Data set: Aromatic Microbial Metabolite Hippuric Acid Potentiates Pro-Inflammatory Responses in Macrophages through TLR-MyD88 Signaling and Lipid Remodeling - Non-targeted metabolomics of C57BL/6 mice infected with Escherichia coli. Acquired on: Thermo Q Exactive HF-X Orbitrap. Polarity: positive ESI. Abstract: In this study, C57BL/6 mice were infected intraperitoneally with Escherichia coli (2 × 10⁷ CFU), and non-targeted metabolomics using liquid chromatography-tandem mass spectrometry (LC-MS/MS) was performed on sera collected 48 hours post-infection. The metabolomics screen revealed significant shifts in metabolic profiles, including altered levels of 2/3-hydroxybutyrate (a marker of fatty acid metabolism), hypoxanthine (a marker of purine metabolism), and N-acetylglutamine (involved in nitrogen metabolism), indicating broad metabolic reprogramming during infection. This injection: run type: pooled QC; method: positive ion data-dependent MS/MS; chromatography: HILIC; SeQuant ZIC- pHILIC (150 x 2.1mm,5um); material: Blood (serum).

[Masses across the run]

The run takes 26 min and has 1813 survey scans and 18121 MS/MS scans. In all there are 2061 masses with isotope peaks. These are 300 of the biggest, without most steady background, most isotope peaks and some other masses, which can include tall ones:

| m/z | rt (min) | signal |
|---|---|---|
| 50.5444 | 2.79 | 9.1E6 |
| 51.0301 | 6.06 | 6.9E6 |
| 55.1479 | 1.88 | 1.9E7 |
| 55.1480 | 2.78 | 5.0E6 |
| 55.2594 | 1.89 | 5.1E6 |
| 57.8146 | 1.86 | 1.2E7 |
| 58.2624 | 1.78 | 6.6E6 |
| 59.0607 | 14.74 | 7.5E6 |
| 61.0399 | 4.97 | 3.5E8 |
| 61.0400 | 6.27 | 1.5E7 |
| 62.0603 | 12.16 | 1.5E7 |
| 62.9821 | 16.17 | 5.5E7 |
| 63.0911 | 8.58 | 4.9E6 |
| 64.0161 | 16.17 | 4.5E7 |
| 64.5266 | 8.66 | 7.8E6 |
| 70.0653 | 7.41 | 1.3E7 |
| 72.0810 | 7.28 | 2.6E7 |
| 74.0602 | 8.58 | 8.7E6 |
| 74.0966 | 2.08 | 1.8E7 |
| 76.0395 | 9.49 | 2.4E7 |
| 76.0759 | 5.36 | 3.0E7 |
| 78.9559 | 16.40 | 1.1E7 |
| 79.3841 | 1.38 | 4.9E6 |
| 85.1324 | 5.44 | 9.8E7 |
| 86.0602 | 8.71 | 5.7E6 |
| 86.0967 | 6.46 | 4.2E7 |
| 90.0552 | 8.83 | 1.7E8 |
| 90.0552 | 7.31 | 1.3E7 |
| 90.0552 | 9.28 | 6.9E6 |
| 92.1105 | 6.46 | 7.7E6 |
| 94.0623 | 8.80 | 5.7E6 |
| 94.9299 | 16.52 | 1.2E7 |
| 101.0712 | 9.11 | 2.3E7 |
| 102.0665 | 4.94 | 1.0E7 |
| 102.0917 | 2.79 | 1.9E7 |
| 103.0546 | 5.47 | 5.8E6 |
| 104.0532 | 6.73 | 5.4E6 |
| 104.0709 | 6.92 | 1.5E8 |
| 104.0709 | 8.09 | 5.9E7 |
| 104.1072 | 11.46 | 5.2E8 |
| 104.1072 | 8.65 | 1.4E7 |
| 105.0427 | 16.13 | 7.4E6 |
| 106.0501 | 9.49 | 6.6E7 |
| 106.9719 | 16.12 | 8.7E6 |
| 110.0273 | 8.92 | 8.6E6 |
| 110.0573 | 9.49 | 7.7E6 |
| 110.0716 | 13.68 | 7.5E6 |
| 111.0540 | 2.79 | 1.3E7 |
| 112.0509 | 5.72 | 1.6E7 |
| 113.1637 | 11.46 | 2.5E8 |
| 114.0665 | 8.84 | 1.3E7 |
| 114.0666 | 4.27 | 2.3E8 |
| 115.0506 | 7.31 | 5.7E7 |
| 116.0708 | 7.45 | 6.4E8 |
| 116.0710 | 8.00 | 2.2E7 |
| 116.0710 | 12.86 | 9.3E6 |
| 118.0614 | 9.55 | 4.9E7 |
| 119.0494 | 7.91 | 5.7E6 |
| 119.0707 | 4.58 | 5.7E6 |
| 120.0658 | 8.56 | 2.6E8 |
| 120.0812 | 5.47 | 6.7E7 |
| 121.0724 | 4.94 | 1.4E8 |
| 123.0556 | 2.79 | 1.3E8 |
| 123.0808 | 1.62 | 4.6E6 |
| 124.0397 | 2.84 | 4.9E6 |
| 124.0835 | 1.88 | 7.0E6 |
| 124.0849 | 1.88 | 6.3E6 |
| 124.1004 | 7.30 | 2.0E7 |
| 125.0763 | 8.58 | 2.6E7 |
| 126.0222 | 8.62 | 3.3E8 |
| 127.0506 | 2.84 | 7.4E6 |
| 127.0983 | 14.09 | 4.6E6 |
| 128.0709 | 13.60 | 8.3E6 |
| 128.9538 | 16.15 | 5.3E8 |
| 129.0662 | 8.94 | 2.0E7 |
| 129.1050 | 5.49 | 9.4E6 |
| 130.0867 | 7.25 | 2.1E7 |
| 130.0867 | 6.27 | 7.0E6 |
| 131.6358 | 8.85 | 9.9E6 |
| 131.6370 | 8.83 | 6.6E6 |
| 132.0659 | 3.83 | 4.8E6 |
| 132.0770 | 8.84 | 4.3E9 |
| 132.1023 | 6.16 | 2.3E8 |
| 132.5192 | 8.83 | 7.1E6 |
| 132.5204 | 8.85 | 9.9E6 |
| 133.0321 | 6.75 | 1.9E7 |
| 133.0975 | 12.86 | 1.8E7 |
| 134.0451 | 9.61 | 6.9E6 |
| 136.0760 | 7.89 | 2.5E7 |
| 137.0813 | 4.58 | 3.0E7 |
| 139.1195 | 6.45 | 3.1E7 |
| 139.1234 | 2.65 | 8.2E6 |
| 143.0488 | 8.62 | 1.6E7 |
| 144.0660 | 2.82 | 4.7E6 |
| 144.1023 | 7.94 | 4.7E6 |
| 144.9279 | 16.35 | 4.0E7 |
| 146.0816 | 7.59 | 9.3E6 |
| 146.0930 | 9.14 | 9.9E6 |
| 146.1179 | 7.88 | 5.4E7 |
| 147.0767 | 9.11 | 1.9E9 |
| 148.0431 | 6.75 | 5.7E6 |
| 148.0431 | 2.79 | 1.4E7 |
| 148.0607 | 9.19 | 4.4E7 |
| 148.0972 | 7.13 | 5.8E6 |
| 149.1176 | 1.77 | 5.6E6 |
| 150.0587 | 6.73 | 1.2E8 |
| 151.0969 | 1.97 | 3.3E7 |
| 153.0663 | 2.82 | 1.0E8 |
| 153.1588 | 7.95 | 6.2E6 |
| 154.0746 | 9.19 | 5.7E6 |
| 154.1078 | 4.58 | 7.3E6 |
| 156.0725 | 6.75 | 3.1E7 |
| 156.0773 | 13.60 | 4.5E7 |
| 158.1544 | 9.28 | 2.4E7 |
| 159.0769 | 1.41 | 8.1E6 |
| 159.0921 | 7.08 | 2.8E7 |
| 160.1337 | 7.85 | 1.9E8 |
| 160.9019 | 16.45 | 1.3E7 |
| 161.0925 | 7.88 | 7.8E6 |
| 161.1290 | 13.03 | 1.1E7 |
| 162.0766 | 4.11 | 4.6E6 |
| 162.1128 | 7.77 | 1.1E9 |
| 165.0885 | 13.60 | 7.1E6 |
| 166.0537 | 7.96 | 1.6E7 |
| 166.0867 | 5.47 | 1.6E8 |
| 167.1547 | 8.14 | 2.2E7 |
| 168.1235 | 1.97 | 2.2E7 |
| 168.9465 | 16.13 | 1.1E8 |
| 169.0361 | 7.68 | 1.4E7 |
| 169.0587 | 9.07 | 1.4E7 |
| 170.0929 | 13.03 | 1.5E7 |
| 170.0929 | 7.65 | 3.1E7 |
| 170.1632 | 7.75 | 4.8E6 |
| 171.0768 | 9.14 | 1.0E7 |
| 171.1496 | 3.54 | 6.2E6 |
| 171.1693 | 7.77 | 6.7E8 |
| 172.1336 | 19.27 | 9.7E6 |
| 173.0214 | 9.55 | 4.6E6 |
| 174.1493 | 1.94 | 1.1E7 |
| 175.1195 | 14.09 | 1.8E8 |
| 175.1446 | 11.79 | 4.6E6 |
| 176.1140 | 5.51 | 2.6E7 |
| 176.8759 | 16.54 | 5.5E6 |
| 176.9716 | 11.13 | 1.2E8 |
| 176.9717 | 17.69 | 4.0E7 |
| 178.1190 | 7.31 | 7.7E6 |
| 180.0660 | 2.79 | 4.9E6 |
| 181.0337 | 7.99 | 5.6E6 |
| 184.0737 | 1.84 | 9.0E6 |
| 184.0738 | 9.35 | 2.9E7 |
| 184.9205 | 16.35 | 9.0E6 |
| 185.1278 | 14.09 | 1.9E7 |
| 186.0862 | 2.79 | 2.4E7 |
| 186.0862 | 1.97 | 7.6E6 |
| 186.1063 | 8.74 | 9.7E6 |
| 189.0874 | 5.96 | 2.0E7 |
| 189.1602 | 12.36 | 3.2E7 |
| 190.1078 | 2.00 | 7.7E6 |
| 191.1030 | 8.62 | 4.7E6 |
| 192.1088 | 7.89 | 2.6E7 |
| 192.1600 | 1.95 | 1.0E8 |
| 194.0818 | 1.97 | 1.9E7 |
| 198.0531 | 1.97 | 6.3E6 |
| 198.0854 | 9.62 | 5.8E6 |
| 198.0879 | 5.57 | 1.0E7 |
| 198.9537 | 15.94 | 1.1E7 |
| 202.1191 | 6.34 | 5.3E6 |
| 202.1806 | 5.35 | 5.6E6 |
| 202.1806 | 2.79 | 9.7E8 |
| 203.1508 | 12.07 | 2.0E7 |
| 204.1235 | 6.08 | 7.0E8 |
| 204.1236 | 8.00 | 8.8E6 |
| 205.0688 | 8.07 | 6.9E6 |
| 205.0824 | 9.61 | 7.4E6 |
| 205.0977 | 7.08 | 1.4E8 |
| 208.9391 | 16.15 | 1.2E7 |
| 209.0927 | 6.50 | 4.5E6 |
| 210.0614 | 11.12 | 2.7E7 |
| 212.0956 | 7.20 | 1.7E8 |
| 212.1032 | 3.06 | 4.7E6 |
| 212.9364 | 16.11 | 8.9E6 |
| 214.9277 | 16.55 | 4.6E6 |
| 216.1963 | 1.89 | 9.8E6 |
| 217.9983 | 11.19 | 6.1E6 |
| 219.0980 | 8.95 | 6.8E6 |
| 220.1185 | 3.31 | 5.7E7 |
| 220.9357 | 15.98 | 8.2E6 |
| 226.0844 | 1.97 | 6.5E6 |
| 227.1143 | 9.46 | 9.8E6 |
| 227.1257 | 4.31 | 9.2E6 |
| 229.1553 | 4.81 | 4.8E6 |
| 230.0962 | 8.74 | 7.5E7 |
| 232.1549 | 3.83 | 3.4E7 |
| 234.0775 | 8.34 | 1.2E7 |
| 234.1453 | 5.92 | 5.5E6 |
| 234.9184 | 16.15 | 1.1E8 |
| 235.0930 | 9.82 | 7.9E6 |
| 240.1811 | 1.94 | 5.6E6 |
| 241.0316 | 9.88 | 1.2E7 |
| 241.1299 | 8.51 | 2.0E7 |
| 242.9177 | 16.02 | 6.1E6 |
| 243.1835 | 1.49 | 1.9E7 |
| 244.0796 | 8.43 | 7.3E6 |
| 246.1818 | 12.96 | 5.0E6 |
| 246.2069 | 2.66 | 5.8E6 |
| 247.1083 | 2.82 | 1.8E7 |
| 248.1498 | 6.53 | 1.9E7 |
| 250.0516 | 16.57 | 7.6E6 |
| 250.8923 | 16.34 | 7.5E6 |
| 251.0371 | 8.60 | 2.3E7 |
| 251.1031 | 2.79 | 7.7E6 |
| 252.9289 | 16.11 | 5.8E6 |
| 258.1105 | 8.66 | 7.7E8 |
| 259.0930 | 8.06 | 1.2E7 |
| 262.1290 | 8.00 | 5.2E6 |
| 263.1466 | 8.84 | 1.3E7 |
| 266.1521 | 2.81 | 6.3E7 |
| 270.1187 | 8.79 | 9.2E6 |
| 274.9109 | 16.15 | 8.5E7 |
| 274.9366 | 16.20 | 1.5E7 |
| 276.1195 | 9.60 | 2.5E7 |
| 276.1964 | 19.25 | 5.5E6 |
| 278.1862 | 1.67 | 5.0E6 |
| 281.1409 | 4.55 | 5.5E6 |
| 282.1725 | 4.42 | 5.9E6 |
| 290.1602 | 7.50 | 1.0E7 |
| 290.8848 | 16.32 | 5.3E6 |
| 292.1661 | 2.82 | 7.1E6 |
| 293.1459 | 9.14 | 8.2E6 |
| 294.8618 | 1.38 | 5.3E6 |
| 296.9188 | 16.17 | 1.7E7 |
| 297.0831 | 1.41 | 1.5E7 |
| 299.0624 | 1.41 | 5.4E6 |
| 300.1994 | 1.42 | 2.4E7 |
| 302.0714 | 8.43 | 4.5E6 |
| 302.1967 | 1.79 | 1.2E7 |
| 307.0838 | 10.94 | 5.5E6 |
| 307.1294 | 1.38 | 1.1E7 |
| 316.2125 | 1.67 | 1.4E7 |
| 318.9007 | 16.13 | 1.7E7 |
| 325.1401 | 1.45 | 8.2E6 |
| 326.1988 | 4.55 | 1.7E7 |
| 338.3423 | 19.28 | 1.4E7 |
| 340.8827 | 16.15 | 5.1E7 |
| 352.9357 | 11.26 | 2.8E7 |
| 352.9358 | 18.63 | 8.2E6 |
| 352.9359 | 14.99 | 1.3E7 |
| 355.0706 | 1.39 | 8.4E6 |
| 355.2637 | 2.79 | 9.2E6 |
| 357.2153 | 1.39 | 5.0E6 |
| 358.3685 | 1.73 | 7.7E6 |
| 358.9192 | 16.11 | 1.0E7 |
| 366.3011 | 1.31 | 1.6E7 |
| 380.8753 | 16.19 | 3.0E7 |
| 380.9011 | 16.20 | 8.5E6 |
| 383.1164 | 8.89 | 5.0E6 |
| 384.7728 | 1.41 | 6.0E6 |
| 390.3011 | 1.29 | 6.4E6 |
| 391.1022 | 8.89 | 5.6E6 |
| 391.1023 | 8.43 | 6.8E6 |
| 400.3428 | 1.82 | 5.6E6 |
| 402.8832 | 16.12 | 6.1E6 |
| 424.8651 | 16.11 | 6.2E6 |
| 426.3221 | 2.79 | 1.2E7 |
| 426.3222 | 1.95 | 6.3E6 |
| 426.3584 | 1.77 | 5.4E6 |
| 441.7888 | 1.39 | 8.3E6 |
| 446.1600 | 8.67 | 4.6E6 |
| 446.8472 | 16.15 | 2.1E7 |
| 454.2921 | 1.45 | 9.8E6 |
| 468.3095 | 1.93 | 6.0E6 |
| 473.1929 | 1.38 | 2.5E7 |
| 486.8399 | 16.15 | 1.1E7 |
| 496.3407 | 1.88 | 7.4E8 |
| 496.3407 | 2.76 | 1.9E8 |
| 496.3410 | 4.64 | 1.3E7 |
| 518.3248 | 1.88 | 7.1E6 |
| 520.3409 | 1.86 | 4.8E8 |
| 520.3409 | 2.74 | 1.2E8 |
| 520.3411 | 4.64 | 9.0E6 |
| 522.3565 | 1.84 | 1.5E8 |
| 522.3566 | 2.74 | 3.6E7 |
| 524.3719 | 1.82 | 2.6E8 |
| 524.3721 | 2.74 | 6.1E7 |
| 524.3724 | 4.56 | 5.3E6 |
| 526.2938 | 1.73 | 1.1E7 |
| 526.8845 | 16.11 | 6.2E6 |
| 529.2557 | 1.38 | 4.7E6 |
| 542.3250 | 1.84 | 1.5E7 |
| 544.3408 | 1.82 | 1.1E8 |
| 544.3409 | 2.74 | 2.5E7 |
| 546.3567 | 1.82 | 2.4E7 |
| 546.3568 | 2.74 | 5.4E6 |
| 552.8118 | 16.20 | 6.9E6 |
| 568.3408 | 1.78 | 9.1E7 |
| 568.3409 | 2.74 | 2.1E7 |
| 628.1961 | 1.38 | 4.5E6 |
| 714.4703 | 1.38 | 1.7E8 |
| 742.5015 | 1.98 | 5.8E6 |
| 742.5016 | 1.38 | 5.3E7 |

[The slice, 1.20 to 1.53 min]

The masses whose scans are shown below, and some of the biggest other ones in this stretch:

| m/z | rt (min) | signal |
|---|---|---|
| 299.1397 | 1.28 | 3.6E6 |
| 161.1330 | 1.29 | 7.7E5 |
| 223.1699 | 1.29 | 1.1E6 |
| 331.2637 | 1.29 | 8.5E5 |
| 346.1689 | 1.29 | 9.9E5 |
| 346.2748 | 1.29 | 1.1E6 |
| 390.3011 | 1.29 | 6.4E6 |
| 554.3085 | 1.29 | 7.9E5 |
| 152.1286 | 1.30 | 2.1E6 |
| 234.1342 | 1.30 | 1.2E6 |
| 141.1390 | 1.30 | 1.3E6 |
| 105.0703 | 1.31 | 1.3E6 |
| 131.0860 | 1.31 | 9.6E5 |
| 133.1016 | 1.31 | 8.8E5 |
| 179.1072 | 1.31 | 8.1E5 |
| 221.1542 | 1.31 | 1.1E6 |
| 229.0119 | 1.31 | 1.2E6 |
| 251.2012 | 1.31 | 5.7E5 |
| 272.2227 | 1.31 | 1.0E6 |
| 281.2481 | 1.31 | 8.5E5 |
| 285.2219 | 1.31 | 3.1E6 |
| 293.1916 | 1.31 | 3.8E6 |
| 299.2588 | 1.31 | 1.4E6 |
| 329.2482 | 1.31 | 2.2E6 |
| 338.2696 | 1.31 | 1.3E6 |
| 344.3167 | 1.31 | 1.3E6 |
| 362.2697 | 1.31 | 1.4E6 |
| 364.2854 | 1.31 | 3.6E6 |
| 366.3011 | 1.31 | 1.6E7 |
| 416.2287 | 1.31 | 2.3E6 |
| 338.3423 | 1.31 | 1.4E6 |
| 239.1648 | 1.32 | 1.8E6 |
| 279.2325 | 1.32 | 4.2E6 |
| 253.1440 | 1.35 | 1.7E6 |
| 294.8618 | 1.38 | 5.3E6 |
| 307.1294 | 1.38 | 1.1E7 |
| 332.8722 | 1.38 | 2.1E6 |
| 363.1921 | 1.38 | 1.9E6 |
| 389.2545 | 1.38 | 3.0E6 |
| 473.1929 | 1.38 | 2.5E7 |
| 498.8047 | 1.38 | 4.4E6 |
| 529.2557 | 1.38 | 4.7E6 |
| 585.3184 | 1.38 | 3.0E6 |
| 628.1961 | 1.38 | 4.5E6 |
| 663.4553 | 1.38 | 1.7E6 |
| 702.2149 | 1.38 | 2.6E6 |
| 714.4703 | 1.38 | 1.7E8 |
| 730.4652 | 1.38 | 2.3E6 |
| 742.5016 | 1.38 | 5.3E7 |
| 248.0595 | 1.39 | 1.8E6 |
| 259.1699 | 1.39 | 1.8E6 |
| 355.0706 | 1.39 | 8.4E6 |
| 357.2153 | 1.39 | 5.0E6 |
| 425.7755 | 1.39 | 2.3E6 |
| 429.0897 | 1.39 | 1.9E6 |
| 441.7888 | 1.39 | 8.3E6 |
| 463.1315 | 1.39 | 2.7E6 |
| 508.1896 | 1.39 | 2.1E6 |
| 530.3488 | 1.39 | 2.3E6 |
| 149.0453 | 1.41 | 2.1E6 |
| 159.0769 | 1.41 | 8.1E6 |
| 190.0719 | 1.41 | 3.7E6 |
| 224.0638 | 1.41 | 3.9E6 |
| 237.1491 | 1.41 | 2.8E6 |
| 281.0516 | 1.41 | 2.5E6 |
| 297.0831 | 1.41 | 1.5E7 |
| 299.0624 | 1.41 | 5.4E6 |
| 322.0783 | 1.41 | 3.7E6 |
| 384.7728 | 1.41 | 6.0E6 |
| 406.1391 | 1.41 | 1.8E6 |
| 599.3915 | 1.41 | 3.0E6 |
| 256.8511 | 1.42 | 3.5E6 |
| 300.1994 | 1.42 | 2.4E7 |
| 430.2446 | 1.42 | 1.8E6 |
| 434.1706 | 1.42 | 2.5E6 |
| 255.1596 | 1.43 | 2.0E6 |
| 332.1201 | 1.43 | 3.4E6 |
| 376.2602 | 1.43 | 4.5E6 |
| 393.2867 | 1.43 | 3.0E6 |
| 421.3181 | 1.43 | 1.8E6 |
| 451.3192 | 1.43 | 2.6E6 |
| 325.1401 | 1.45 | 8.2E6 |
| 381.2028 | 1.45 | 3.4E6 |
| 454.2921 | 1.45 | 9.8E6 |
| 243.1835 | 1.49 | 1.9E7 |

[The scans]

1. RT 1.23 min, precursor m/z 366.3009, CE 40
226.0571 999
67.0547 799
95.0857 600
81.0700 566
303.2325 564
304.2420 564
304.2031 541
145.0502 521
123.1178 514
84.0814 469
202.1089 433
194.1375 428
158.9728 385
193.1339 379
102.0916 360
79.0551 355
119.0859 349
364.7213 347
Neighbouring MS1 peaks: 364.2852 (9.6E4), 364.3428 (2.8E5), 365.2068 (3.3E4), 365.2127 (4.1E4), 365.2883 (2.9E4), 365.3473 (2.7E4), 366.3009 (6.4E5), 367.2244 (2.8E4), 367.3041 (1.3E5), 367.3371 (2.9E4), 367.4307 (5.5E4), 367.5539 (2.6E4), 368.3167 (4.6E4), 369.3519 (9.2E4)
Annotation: Composition C22H40NO3+; not identified further.
Peak assignments: 67.0547 C5H7+ | 79.0551 C6H7+ | 81.0700 C6H9+ | 84.0814 C5H10N+ | 95.0857 C7H11+ | 102.0916 C5H12NO+ | 119.0859 C9H11+ | 123.1178 C9H15+ | 303.2325 C20H31O2+

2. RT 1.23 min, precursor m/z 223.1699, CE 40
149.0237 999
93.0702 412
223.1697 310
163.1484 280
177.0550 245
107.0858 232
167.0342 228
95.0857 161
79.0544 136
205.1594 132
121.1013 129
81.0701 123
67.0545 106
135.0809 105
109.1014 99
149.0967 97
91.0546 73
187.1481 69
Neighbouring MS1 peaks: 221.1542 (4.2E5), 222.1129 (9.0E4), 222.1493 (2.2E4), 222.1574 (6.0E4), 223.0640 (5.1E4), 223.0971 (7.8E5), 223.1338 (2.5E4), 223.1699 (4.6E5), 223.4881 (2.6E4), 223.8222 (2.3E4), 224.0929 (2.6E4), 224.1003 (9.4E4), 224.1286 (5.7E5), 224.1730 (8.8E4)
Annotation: Composition C14H23O2+; not identified further. The spectrum may be mixed.
Peak assignments: 67.0545 C5H7+ | 79.0544 C6H7+ | 81.0701 C6H9+ | 91.0546 C7H7+ | 93.0702 C7H9+ | 95.0857 C7H11+ | 107.0858 C8H11+ | 109.1014 C8H13+ | 121.1013 C9H13+ | 135.0809 C9H11O+ (C5H12O lost) | 149.0967 C10H13O+ (C4H10O lost) | 163.1484 C12H19+ (C2H4O2 lost) | 187.1481 C14H19+ (2 H2O lost) | 205.1594 C14H21O+ (H2O lost) | 223.1697 C14H23O2+ (precursor)

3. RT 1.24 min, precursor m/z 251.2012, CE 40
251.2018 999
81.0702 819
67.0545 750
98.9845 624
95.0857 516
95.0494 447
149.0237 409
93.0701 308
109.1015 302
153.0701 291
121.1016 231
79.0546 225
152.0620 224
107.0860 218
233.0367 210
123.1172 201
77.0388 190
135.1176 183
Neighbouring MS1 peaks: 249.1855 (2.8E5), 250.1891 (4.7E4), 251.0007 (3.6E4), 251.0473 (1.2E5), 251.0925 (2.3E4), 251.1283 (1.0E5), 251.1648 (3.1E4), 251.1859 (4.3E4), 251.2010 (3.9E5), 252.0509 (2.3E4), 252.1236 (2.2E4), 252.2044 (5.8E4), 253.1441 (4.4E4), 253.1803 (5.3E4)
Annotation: Composition C16H27O2+; not identified further.
Peak assignments: 67.0545 C5H7+ | 77.0388 C6H5+ | 79.0546 C6H7+ | 81.0702 C6H9+ | 93.0701 C7H9+ | 95.0494 C6H7O+ | 95.0857 C7H11+ | 107.0860 C8H11+ | 109.1015 C8H13+ | 121.1016 C9H13+ | 123.1172 C9H15+ | 135.1176 C10H15+ | 251.2018 C16H27O2+ (precursor)

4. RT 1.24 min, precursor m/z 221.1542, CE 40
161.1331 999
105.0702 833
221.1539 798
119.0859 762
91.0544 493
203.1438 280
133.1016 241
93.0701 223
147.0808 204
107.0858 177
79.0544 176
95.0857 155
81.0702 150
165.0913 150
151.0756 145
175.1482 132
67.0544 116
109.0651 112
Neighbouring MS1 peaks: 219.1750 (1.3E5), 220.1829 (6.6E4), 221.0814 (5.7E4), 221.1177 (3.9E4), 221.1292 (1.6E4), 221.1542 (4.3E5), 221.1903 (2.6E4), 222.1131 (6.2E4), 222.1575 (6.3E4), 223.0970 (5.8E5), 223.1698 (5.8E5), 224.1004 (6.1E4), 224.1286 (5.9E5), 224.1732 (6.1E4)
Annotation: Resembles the [M+H-H2O]+ spectrum of Dihydrojasmonic Acid (CCCCCC1C(=O)CCC1CC(=O)O, m/z 195.1380); the precursor differs by +C2H2. Ion formula C14H21O2+. Likely change: C2H2 more (two carbons and a double bond). The link is tentative.
Peak assignments: 67.0544 C5H7+ | 79.0544 C6H7+ | 81.0702 C6H9+ | 91.0544 C7H7+ | 93.0701 C7H9+ | 95.0857 C7H11+ | 105.0702 C8H9+ | 107.0858 C8H11+ | 109.0651 C7H9O+ | 119.0859 C9H11+ | 133.1016 C10H13+ (C4H8O2 lost) | 147.0808 C10H11O+ (C4H10O lost) | 151.0756 C9H11O2+ (C5H10 lost) | 161.1331 C12H17+ (C2H4O2 lost) | 165.0913 C10H13O2+ (C4H8 lost) | 175.1482 C13H19+ (CH2O2 lost) | 203.1438 C14H19O+ (H2O lost) | 221.1539 C14H21O2+ (precursor)

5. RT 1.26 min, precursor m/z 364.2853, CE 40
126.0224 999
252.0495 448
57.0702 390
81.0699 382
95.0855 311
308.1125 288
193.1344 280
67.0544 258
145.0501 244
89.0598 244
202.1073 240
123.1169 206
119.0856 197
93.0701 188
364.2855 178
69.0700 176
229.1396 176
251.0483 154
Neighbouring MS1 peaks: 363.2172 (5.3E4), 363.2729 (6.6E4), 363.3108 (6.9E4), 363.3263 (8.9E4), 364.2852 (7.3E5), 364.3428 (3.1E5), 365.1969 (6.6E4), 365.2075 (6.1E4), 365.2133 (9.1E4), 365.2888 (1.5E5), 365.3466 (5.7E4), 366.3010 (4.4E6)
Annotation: Tentative composition C22H38NO3+. The call may need more than this one scan.
Peak assignments: 57.0702 C4H9+ | 67.0544 C5H7+ | 69.0700 C5H9+ | 81.0699 C6H9+ | 93.0701 C7H9+ | 95.0855 C7H11+ | 119.0856 C9H11+ | 123.1169 C9H15+ | 364.2855 C22H38NO3+ (precursor)

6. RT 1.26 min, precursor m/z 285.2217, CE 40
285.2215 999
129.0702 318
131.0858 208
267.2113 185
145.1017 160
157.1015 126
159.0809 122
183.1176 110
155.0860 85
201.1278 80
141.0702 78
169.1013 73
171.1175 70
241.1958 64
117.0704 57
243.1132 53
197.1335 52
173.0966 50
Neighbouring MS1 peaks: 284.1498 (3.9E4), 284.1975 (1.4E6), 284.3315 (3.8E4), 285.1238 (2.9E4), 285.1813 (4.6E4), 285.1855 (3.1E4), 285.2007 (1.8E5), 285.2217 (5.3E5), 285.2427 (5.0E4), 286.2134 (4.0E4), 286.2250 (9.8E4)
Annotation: Composition C20H29O+; not identified further.
Peak assignments: 117.0704 C9H9+ | 129.0702 C10H9+ | 131.0858 C10H11+ | 141.0702 C11H9+ | 145.1017 C11H13+ | 155.0860 C12H11+ | 157.1015 C12H13+ | 159.0809 C11H11O+ | 169.1013 C13H13+ | 171.1175 C13H15+ | 173.0966 C12H13O+ | 183.1176 C14H15+ | 197.1335 C15H17+ (C5H12O lost) | 201.1278 C14H17O+ (C6H12 lost) | 241.1958 C18H25+ (C2H4O lost) | 267.2113 C20H27+ (H2O lost) | 285.2215 C20H29O+ (precursor)

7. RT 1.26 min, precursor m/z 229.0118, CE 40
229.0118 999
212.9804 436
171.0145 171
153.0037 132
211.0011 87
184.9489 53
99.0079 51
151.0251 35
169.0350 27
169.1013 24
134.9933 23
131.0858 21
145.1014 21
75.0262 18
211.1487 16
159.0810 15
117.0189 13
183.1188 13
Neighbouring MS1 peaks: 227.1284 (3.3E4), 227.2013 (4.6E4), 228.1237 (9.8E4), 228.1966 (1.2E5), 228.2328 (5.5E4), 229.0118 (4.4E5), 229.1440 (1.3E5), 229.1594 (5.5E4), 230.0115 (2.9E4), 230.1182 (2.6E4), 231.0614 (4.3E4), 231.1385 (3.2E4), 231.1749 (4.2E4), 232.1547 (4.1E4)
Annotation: Losses from the precursor: H2O to 211.0011. Formula candidates: C5H10O8P+ 0.86. Assuming C5H10O8P+: peaks explained: 212.9804 C4H6O8P+, 211.0011 C5H8O7P+, 184.9489 C2H2O8P+, 99.0079 C4H3O3+. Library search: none.

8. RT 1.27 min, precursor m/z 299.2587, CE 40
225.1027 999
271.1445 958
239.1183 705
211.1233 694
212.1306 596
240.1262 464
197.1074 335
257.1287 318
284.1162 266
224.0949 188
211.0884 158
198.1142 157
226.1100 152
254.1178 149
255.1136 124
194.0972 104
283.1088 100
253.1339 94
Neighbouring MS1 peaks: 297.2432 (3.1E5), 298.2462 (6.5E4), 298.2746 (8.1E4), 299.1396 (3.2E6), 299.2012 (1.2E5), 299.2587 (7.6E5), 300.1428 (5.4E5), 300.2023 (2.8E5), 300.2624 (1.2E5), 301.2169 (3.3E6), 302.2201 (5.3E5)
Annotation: Tentative composition C18H35O3+. This ion alone may not settle the call. The spectrum may be mixed.

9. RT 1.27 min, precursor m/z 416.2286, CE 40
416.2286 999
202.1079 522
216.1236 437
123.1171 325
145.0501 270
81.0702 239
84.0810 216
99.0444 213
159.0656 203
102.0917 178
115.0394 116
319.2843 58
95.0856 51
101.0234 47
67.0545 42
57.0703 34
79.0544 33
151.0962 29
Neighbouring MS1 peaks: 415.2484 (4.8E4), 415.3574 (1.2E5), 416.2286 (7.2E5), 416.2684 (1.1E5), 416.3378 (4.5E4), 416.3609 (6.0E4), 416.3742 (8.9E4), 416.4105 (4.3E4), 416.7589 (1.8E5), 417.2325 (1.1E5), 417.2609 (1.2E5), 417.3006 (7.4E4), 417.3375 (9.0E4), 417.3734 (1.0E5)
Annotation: C20H34NO8+; most likely C20H33NO8 as [M+H]+. No structure assigned.
Peak assignments: 57.0703 C4H9+ | 67.0545 C5H7+ | 79.0544 C6H7+ | 81.0702 C6H9+ | 84.0810 C5H10N+ | 95.0856 C7H11+ | 99.0444 C5H7O2+ | 101.0234 C4H5O3+ | 102.0917 C5H12NO+ | 115.0394 C5H7O3+ | 123.1171 C9H15+ | 145.0501 C6H9O4+ | 151.0962 C6H15O4+ | 159.0656 C7H11O4+ | 202.1079 C9H16NO4+ | 216.1236 C10H18NO4+ | 416.2286 C20H34NO8+ (precursor)

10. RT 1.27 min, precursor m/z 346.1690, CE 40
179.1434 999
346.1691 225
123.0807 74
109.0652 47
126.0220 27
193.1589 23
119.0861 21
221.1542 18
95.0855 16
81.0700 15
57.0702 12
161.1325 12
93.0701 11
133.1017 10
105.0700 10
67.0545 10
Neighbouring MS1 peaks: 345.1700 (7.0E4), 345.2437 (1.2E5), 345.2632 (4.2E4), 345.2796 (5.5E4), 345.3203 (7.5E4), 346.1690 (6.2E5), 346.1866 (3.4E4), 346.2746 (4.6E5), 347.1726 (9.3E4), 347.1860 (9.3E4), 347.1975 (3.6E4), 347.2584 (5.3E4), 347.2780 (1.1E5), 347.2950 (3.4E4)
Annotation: Composition C16H28NO5S+; not identified further.
Peak assignments: 109.0652 C7H9O+ | 123.0807 C8H11O+ | 179.1434 C12H19O+ | 346.1691 C16H28NO5S+ (precursor)

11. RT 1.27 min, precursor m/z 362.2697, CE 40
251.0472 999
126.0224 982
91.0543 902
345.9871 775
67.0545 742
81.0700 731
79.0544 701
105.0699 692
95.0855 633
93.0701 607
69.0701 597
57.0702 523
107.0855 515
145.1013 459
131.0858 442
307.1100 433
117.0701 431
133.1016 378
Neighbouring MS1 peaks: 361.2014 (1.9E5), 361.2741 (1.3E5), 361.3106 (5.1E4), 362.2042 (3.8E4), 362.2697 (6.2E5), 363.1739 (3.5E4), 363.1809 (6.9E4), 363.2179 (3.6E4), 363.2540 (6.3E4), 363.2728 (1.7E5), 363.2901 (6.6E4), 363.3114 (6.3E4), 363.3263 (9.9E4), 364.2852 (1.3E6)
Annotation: Composition C22H36NO3+; not identified further.
Peak assignments: 57.0702 C4H9+ | 67.0545 C5H7+ | 69.0701 C5H9+ | 79.0544 C6H7+ | 81.0700 C6H9+ | 91.0543 C7H7+ | 93.0701 C7H9+ | 95.0855 C7H11+ | 105.0699 C8H9+ | 107.0855 C8H11+ | 117.0701 C9H9+ | 131.0858 C10H11+ | 133.1016 C10H13+ | 145.1013 C11H13+

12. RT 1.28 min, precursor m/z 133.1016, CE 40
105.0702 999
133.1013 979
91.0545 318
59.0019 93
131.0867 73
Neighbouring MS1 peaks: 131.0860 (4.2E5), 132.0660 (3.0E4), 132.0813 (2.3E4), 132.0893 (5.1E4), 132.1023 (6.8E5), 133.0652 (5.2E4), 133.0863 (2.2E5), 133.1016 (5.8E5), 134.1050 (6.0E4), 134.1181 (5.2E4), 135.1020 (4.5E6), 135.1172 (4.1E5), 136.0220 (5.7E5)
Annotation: Comes out with scan 4, whose fragments include this mass, so it may be a piece formed before the scan. Going by this scan only: Composition C10H13+; not identified further.
Peak assignments: 91.0545 C7H7+ (C3H6 lost) | 105.0702 C8H9+ (C2H4 lost) | 133.1013 C10H13+ (precursor)

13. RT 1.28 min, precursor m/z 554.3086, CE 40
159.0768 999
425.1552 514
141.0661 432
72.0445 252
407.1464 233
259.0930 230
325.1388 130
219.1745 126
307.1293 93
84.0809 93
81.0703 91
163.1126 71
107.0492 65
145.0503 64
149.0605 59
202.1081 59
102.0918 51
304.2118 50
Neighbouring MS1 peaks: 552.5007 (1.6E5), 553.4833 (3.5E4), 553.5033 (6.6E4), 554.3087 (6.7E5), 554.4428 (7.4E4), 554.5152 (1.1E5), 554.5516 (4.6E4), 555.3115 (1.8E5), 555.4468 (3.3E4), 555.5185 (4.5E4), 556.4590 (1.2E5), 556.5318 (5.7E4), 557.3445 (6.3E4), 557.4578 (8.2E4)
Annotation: By mass alone: 163.1126 C11H15O+, 159.0768 C6H11N2O3+, 145.0503 C6H9O4+, 141.0661 C6H9N2O2+, 107.0492 C7H7O+, 102.0918 C5H12NO+, 84.0809 C5H10N+, 81.0703 C6H9+, 72.0445 C3H6NO+. Formula candidates: C27H44N3O9+ 0.27. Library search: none.

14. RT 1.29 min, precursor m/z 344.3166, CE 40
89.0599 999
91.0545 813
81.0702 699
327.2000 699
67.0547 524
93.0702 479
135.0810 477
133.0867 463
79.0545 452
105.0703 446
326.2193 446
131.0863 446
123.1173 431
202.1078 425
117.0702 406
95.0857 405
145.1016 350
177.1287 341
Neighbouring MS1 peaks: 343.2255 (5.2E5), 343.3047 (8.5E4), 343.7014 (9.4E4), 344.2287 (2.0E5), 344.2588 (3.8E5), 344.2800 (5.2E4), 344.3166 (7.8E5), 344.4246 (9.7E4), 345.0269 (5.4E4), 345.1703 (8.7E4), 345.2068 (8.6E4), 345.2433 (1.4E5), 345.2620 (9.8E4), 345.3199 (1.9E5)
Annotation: Composition C20H42NO3+; not identified further.
Peak assignments: 67.0547 C5H7+ | 79.0545 C6H7+ | 81.0702 C6H9+ | 91.0545 C7H7+ | 93.0702 C7H9+ | 95.0857 C7H11+ | 105.0703 C8H9+ | 117.0702 C9H9+ | 123.1173 C9H15+ | 131.0863 C10H11+ | 135.0810 C9H11O+ | 145.1016 C11H13+ | 177.1287 C12H17O+

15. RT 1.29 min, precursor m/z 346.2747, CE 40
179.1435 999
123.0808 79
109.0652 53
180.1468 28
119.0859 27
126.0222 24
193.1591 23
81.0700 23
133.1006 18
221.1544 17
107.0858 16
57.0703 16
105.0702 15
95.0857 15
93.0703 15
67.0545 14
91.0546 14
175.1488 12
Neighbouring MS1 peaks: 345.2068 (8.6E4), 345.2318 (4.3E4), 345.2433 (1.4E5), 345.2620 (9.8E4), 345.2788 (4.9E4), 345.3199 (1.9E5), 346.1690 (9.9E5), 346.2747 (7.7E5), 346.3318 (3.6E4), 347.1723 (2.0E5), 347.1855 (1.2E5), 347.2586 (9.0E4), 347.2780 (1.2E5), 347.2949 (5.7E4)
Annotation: Composition C22H36NO2+; not identified further. This ion alone may not settle the call.
Peak assignments: 109.0652 C7H9O+ | 123.0808 C8H11O+ | 179.1435 C12H19O+

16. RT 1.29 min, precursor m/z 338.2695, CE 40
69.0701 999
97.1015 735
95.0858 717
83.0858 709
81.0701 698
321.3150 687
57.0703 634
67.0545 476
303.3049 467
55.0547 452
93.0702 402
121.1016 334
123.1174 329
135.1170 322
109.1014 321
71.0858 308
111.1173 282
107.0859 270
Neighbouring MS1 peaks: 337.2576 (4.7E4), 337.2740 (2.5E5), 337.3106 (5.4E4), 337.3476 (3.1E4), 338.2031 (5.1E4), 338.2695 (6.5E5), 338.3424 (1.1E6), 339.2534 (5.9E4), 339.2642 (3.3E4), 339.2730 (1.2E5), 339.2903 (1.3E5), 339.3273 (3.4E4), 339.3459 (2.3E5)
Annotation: Composition C20H36NO3+; not identified further. This scan alone may not settle the call. The spectrum may be mixed.
Peak assignments: 55.0547 C4H7+ | 57.0703 C4H9+ | 67.0545 C5H7+ | 69.0701 C5H9+ | 71.0858 C5H11+ | 81.0701 C6H9+ | 83.0858 C6H11+ | 93.0702 C7H9+ | 95.0858 C7H11+ | 97.1015 C7H13+ | 107.0859 C8H11+ | 109.1014 C8H13+ | 111.1173 C8H15+ | 121.1016 C9H13+ | 123.1174 C9H15+ | 135.1170 C10H15+

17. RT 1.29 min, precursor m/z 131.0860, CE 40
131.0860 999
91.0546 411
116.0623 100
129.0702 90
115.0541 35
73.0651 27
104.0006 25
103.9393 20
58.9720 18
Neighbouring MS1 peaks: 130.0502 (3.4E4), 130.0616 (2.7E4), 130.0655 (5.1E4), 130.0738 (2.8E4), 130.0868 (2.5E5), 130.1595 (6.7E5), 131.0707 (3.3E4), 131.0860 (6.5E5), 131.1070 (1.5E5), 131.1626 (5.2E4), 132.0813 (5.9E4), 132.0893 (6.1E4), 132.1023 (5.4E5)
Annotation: Elutes with scan 11, which has this ion among its fragments, so it may be a piece broken off in the ion source. Without that clue: Composition C10H11+; not identified further. Class: Benzene and substituted derivatives.
Peak assignments: 91.0546 C7H7+ (C3H4 lost) | 115.0541 C9H7+ (CH4 lost) | 116.0623 C9H8+• | 131.0860 C10H11+ (precursor)

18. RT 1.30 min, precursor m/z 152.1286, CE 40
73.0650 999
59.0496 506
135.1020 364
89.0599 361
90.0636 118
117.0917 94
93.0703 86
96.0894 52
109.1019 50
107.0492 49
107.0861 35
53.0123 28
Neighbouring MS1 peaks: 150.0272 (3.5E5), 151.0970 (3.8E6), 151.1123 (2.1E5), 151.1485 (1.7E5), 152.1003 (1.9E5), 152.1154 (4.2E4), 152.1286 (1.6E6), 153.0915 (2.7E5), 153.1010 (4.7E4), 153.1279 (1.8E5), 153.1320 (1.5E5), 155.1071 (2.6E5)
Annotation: [M+NH4]+ of C6H14O3; a weak lead is 2-(2-Ethoxyethoxy)ethanol, CCOCCOCCO or something close to it. Class: Organooxygen compounds.
Possible structures for C6H14O3 [M+NH4]+ (probability): 2-(2-Ethoxyethoxy)ethanol, CCOCCOCCO 0.47 | not listed 0.53
Peak assignments: 59.0496 C3H7O+ | 73.0650 C4H9O+ | 89.0599 C4H9O2+ | 117.0917 C6H13O2+ (H2O + NH3 lost) | 135.1020 C6H15O3+ (NH3 lost)

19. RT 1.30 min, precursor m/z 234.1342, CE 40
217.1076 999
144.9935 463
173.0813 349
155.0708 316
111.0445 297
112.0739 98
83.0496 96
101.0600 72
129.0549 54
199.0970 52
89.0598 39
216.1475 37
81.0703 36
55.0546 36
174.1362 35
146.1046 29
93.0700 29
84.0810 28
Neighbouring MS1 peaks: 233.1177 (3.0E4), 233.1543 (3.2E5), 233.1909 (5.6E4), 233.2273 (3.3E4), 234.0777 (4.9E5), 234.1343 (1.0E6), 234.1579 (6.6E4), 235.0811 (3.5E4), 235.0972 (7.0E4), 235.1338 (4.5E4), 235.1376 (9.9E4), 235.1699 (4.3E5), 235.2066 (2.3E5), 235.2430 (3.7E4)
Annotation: Likely Lactone G (AA-DEG), O=C1CCCCC(=O)OCCOCCO1 or a close isomer (C10H16O5, [M+NH4]+).
Possible structures for C10H16O5 [M+NH4]+ (probability): Lactone G (AA-DEG), O=C1CCCCC(=O)OCCOCCO1 0.41 | not listed 0.59
Peak assignments: 83.0496 C5H7O+ | 101.0600 C5H9O2+ | 111.0445 C6H7O2+ | 129.0549 C6H9O3+ | 155.0708 C8H11O3+ | 173.0813 C8H13O4+ (C2H7NO lost) | 199.0970 C10H15O4+ (H2O + NH3 lost) | 217.1076 C10H17O5+ (NH3 lost)

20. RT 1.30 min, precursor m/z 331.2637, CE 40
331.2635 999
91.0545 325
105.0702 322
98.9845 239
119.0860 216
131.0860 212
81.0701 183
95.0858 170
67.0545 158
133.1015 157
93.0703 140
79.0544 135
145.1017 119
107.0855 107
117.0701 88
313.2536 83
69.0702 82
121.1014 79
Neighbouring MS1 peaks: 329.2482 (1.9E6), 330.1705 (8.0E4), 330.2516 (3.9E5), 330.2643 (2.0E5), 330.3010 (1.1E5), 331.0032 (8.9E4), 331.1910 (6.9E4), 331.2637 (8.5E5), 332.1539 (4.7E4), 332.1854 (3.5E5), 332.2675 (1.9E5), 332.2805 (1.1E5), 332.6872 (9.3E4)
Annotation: C22H35O2+; most likely C22H34O2 as [M+H]+. No structure assigned. Class: Fatty Acyls.
Peak assignments: 67.0545 C5H7+ | 69.0702 C5H9+ | 79.0544 C6H7+ | 81.0701 C6H9+ | 91.0545 C7H7+ | 93.0703 C7H9+ | 95.0858 C7H11+ | 105.0702 C8H9+ | 107.0855 C8H11+ | 117.0701 C9H9+ | 119.0860 C9H11+ | 121.1014 C9H13+ | 131.0860 C10H11+ | 133.1015 C10H13+ | 145.1017 C11H13+ | 313.2536 C22H33O+ (H2O lost) | 331.2635 C22H35O2+ (precursor)

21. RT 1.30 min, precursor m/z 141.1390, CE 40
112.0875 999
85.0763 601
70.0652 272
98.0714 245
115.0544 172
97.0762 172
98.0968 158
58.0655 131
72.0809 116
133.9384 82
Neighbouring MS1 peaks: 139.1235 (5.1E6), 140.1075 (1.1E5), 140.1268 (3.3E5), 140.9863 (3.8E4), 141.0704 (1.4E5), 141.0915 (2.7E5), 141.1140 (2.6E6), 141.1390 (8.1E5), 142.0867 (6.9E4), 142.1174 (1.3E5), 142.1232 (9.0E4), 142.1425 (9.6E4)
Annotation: C8H17N2+; most likely C8H16N2 as [M+H]+. No structure assigned. The spectrum may be mixed.
Peak assignments: 58.0655 C3H8N+ (C5H9N lost) | 70.0652 C4H8N+ (C4H9N lost) | 72.0809 C4H10N+ (C4H7N lost) | 85.0763 C4H9N2+ (C4H8 lost) | 97.0762 C5H9N2+ (C3H8 lost) | 98.0968 C6H12N+ (C2H5N lost)

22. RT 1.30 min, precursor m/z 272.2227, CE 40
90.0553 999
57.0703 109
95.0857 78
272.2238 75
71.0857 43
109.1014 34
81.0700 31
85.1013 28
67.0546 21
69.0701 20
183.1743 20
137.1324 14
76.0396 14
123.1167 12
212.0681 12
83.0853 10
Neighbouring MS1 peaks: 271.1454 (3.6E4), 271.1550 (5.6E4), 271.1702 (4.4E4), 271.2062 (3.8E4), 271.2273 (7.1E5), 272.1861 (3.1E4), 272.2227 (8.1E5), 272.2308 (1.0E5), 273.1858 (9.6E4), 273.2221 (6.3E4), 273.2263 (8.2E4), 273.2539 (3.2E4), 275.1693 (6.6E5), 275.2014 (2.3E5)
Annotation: Likely 2-(dodecanoylamino)propanoic acid, CCCCCCCCCCCC(=O)NC(C)C(=O)O or a close isomer (C15H29NO3, [M+H]+). Class: Carboxylic acids and derivatives.
Possible structures for C15H29NO3 [M+H]+ (probability): 2-(dodecanoylamino)propanoic acid, CCCCCCCCCCCC(=O)NC(C)C(=O)O 0.40 | N-Dodecanoyl-N-methylglycine, CCCCCCCCCCCC(=O)N(C)CC(=O)O 0.17 | not listed 0.43
Peak assignments: 57.0703 C4H9+ | 71.0857 C5H11+ | 90.0553 C3H8NO2+ | 95.0857 C7H11+ | 272.2238 C15H30NO3+ (precursor)

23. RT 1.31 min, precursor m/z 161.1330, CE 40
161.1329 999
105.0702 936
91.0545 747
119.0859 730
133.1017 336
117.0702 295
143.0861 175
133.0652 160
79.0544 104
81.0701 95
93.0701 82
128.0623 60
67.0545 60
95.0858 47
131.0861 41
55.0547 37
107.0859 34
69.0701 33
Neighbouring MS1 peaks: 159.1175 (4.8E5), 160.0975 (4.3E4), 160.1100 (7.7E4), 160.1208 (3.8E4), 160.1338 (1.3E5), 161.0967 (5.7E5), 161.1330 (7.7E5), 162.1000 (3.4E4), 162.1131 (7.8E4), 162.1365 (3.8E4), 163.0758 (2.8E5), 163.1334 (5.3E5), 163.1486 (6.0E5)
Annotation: Elutes with scan 4, whose fragments include this mass, so it may be a piece formed before the scan. Without that clue: Composition C12H17+; not identified further.
Peak assignments: 67.0545 C5H7+ (C7H10 lost) | 79.0544 C6H7+ (C6H10 lost) | 81.0701 C6H9+ (C6H8 lost) | 91.0545 C7H7+ (C5H10 lost) | 93.0701 C7H9+ (C5H8 lost) | 95.0858 C7H11+ (C5H6 lost) | 105.0702 C8H9+ (C4H8 lost) | 117.0702 C9H9+ (C3H8 lost) | 119.0859 C9H11+ (C3H6 lost) | 131.0861 C10H11+ (C2H6 lost) | 133.1017 C10H13+ (C2H4 lost) | 161.1329 C12H17+ (precursor)

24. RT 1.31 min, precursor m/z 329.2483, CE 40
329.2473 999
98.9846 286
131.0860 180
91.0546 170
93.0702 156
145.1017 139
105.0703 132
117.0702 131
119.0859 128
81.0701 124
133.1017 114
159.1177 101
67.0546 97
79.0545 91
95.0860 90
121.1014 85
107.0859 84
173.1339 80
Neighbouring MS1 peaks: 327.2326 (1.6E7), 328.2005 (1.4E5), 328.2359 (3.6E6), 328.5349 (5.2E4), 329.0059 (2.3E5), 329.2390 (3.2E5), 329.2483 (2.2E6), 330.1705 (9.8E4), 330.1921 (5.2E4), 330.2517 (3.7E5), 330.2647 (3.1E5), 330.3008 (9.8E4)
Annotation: Composition C22H33O2+; not identified further.
Peak assignments: 67.0546 C5H7+ | 79.0545 C6H7+ | 81.0701 C6H9+ | 91.0546 C7H7+ | 93.0702 C7H9+ | 95.0860 C7H11+ | 105.0703 C8H9+ | 107.0859 C8H11+ | 117.0702 C9H9+ | 119.0859 C9H11+ | 121.1014 C9H13+ | 131.0860 C10H11+ | 133.1017 C10H13+ | 145.1017 C11H13+ | 159.1177 C12H15+ | 173.1339 C13H17+ | 329.2473 C22H33O2+ (precursor)

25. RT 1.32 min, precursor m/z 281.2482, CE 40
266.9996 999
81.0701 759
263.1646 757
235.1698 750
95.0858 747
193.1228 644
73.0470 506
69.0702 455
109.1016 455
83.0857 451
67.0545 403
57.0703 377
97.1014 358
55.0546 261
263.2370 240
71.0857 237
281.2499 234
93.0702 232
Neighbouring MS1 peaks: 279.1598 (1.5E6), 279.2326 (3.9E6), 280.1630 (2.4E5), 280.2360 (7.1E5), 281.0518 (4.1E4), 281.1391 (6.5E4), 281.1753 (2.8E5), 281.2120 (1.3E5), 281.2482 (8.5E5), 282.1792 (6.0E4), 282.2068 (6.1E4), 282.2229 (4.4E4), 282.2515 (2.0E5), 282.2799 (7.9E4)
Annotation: Composition C18H33O2+; not identified further.
Peak assignments: 55.0546 C4H7+ | 57.0703 C4H9+ | 67.0545 C5H7+ | 69.0702 C5H9+ | 71.0857 C5H11+ | 81.0701 C6H9+ | 83.0857 C6H11+ | 93.0702 C7H9+ | 95.0858 C7H11+ | 97.1014 C7H13+ | 109.1016 C8H13+ | 263.2370 C18H31O+ (H2O lost) | 281.2499 C18H33O2+ (precursor)

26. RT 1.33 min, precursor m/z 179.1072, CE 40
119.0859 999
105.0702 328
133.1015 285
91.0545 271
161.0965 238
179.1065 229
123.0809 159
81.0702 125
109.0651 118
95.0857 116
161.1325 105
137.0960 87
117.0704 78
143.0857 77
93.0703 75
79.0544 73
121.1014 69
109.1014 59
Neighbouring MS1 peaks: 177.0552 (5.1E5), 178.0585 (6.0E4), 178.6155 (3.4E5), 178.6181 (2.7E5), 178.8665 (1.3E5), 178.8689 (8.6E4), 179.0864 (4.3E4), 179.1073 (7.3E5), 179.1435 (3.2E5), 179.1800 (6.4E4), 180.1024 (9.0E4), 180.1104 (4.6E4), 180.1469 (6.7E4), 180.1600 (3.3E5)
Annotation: Composition C11H15O2+; not identified further.
Peak assignments: 79.0544 C6H7+ | 81.0702 C6H9+ (C5H6O2 lost) | 91.0545 C7H7+ (C4H8O2 lost) | 93.0703 C7H9+ (C4H6O2 lost) | 95.0857 C7H11+ (C4H4O2 lost) | 105.0702 C8H9+ (C3H6O2 lost) | 109.0651 C7H9O+ (C4H6O lost) | 109.1014 C8H13+ (C3H2O2 lost) | 117.0704 C9H9+ (C2H6O2 lost) | 119.0859 C9H11+ (C2H4O2 lost) | 121.1014 C9H13+ (C2H2O2 lost) | 123.0809 C8H11O+ (C3H4O lost) | 133.1015 C10H13+ (CH2O2 lost) | 137.0960 C9H13O+ (C2H2O lost) | 143.0857 C11H11+ (2 H2O lost) | 161.0965 C11H13O+ (H2O lost) | 179.1065 C11H15O2+ (precursor)

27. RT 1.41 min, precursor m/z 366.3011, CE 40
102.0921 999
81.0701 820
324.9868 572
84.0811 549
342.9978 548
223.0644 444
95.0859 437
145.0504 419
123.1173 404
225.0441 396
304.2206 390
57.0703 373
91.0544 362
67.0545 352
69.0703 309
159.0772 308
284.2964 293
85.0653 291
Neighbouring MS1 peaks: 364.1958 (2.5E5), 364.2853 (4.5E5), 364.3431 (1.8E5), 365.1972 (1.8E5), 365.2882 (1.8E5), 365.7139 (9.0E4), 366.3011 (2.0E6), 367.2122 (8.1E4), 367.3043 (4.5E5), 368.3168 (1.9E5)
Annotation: Composition C22H40NO3+; not identified further.
Peak assignments: 57.0703 C4H9+ | 67.0545 C5H7+ | 69.0703 C5H9+ | 81.0701 C6H9+ | 85.0653 C5H9O+ | 91.0544 C7H7+ | 95.0859 C7H11+ | 123.1173 C9H15+ | 284.2964 C18H38NO+ (C4H2O2 lost)

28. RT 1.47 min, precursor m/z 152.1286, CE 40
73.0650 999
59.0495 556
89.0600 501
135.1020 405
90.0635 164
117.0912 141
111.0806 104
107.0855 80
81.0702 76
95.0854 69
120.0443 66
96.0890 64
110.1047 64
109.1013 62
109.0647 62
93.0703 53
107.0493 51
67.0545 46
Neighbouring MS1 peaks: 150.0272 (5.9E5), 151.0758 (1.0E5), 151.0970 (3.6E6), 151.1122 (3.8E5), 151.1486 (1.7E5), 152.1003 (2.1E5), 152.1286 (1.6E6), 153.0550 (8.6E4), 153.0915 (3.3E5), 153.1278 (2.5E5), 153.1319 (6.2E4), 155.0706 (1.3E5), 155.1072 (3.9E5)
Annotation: [M+NH4]+ of C6H14O3, probably 2-(2-Ethoxyethoxy)ethanol, CCOCCOCCO. This scan alone may not settle the call.
Possible structures for C6H14O3 [M+NH4]+ (probability): 2-(2-Ethoxyethoxy)ethanol, CCOCCOCCO 0.76 | not listed 0.24
Peak assignments: 59.0495 C3H7O+ | 67.0545 C5H7+ | 73.0650 C4H9O+ (*CCOCC) | 81.0702 C6H9+ | 89.0600 C4H9O2+ | 117.0912 C6H13O2+ (H2O + NH3 lost) | 135.1020 C6H15O3+ (NH3 lost)

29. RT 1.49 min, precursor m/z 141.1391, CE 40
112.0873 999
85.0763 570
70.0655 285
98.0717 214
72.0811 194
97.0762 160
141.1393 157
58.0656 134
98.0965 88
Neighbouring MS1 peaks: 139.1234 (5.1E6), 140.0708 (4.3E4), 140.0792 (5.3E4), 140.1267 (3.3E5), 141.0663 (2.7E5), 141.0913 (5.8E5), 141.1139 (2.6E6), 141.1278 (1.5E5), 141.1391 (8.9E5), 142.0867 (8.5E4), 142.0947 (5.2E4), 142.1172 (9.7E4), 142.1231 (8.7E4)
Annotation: C8H17N2+; most likely C8H16N2 as [M+H]+. No structure assigned. The spectrum may be mixed.
Peak assignments: 58.0656 C3H8N+ (C5H9N lost) | 70.0655 C4H8N+ (C4H9N lost) | 72.0811 C4H10N+ (C4H7N lost) | 85.0763 C4H9N2+ (C4H8 lost) | 97.0762 C5H9N2+ (C3H8 lost) | 98.0965 C6H12N+ (C2H5N lost) | 141.1393 C8H17N2+ (precursor)

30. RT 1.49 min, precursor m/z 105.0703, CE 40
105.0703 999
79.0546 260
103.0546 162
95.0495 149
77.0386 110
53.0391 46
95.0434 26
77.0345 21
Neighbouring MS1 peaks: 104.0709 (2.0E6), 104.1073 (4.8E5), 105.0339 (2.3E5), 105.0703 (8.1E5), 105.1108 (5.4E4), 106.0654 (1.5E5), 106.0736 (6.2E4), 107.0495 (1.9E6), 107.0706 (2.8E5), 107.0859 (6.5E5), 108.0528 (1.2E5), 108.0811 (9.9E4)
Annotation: Appears at about the same time as scan 20, which has this ion among its fragments, so it may be a piece broken off in the ion source. From this scan alone: Composition C8H9+; not identified further.
Peak assignments: 53.0391 C4H5+ (C4H4 lost) | 77.0386 C6H5+ (C2H4 lost) | 79.0546 C6H7+ (C2H2 lost) | 105.0703 C8H9+ (precursor)

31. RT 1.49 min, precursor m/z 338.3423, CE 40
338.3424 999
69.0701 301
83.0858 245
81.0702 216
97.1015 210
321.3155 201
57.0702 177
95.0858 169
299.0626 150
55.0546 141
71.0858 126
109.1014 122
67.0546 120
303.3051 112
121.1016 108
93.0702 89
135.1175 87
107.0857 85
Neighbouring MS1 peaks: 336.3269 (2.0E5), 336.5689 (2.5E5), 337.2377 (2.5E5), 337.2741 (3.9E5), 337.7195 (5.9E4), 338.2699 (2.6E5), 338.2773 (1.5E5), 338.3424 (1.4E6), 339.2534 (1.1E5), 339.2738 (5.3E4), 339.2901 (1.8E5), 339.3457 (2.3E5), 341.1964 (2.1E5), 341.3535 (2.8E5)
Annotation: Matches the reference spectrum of FA 22:1 amide: C22H43NO, ion [M+H]+. Belongs to fatty acid amide.
Peak assignments: 55.0546 C4H7+ | 57.0702 C4H9+ | 67.0546 C5H7+ | 69.0701 C5H9+ | 71.0858 C5H11+ | 81.0702 C6H9+ | 83.0858 C6H11+ | 93.0702 C7H9+ | 95.0858 C7H11+ | 97.1015 C7H13+ | 107.0857 C8H11+ | 109.1014 C8H13+ | 121.1016 C9H13+ | 135.1175 C10H15+ | 303.3051 C22H39+ (H2O + NH3 lost) | 321.3155 C22H41O+ (NH3 lost) | 338.3424 C22H44NO+ (precursor)

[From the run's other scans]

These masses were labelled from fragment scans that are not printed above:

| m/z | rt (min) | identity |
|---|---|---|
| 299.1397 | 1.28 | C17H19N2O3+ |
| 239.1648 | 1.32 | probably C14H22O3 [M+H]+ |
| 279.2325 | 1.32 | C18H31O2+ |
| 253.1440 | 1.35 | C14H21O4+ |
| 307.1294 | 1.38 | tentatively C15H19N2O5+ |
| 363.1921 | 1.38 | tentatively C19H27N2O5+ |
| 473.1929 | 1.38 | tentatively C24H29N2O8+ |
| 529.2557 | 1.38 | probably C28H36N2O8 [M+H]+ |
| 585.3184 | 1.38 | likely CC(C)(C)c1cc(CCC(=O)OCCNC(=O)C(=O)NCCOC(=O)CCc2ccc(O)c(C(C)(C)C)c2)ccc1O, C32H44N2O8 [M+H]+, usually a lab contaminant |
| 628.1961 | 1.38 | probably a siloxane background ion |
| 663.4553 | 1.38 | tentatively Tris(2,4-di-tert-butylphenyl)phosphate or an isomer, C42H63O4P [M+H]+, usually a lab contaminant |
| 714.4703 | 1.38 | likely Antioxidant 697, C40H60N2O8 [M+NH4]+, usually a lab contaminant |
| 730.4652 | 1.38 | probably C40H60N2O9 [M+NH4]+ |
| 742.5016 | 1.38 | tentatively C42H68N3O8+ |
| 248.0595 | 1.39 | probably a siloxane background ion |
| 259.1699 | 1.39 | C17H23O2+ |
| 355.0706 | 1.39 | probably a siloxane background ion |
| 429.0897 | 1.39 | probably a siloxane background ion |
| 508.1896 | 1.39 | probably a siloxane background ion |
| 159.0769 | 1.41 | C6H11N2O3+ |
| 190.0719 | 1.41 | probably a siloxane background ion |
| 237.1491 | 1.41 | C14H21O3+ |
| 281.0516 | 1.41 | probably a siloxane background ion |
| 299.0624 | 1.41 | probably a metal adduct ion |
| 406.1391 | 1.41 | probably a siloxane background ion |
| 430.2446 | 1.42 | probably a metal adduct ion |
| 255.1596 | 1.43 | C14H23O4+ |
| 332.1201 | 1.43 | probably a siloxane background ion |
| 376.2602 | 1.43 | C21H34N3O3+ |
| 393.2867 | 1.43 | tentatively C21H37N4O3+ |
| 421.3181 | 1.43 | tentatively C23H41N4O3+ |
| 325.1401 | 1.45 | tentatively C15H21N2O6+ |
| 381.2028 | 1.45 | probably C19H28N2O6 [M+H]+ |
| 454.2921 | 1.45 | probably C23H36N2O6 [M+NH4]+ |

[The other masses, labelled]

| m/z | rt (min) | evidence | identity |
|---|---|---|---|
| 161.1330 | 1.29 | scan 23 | C12H17+ |
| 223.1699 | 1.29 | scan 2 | C14H23O2+ (the spectrum may be mixed) |
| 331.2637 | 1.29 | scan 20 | probably C22H34O2 [M+H]+ |
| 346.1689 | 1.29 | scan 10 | C16H28NO5S+ |
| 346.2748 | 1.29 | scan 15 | probably C22H36NO2+ |
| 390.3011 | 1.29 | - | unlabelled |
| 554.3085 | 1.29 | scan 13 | unlabelled |
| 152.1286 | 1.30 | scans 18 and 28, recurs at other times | likely 2-(2-Ethoxyethoxy)ethanol, C6H14O3 [M+NH4]+, usually a lab contaminant (perhaps background, or a peak's tail) |
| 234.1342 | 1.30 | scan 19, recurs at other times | likely Lactone G (AA-DEG) or an isomer, C10H16O5 [M+NH4]+, usually a lab contaminant (perhaps background, or a peak's tail) |
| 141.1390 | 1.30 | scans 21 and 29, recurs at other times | probably C8H16N2 [M+H]+ (the spectrum may be mixed) (perhaps background, or a peak's tail) |
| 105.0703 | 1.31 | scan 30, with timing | C8H9+, probably an in-source fragment of the molecule that gives 331.2637 (C22H34O2) |
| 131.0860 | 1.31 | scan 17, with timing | C10H11+, probably an in-source fragment of the molecule that gives 331.2637 (C22H34O2) |
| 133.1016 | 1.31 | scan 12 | C10H13+ |
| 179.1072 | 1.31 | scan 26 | C11H15O2+ |
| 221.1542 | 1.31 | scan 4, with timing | probably [M+H-H2O]+ of the molecule that gives 239.1648 (C14H22O3) |
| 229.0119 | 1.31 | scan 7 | unlabelled |
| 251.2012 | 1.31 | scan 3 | C16H27O2+ |
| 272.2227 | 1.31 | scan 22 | likely 2-(dodecanoylamino)propanoic acid or an isomer, C15H29NO3 [M+H]+, though it lies in a PEG-type series |
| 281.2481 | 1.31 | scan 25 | C18H33O2+ |
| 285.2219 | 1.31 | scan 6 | C20H29O+ |
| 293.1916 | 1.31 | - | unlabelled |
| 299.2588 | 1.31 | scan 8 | tentatively C18H35O3+ (the spectrum may be mixed) |
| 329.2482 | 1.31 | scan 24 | C22H33O2+ |
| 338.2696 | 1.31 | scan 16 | probably C20H36NO3+ (the spectrum may be mixed) |
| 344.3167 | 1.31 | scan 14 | C20H42NO3+ |
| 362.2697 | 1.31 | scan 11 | C22H36NO3+ |
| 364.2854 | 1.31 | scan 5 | tentatively C22H38NO3+ |
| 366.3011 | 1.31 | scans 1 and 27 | C22H40NO3+ |
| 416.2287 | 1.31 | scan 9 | probably C20H33NO8 [M+H]+ |
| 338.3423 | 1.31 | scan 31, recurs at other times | putatively FA 22:1 amide, C22H43NO [M+H]+, usually a lab contaminant (perhaps background, or a peak's tail) |
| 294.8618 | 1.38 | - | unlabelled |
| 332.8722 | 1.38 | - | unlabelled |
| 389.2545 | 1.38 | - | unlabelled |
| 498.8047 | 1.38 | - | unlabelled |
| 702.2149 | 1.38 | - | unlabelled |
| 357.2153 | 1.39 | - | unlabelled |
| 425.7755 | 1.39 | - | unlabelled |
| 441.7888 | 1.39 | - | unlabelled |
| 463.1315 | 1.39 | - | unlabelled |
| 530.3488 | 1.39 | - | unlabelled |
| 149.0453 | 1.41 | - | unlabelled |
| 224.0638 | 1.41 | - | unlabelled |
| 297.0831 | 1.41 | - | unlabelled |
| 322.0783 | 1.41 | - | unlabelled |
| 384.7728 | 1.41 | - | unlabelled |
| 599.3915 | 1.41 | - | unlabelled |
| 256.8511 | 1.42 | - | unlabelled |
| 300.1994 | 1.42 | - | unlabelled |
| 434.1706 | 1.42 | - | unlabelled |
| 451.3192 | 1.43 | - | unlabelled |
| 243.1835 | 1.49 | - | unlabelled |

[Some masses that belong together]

- At 1.29 min, 3 masses probably come from one molecule, C22H34O2: 331.2637 [M+H]+, 105.0703 fragment and 131.0860 fragment.
- At 1.32 min, 2 masses probably come from one molecule, C14H22O3: 239.1648 [M+H]+ and 221.1542 [M+H-H2O]+.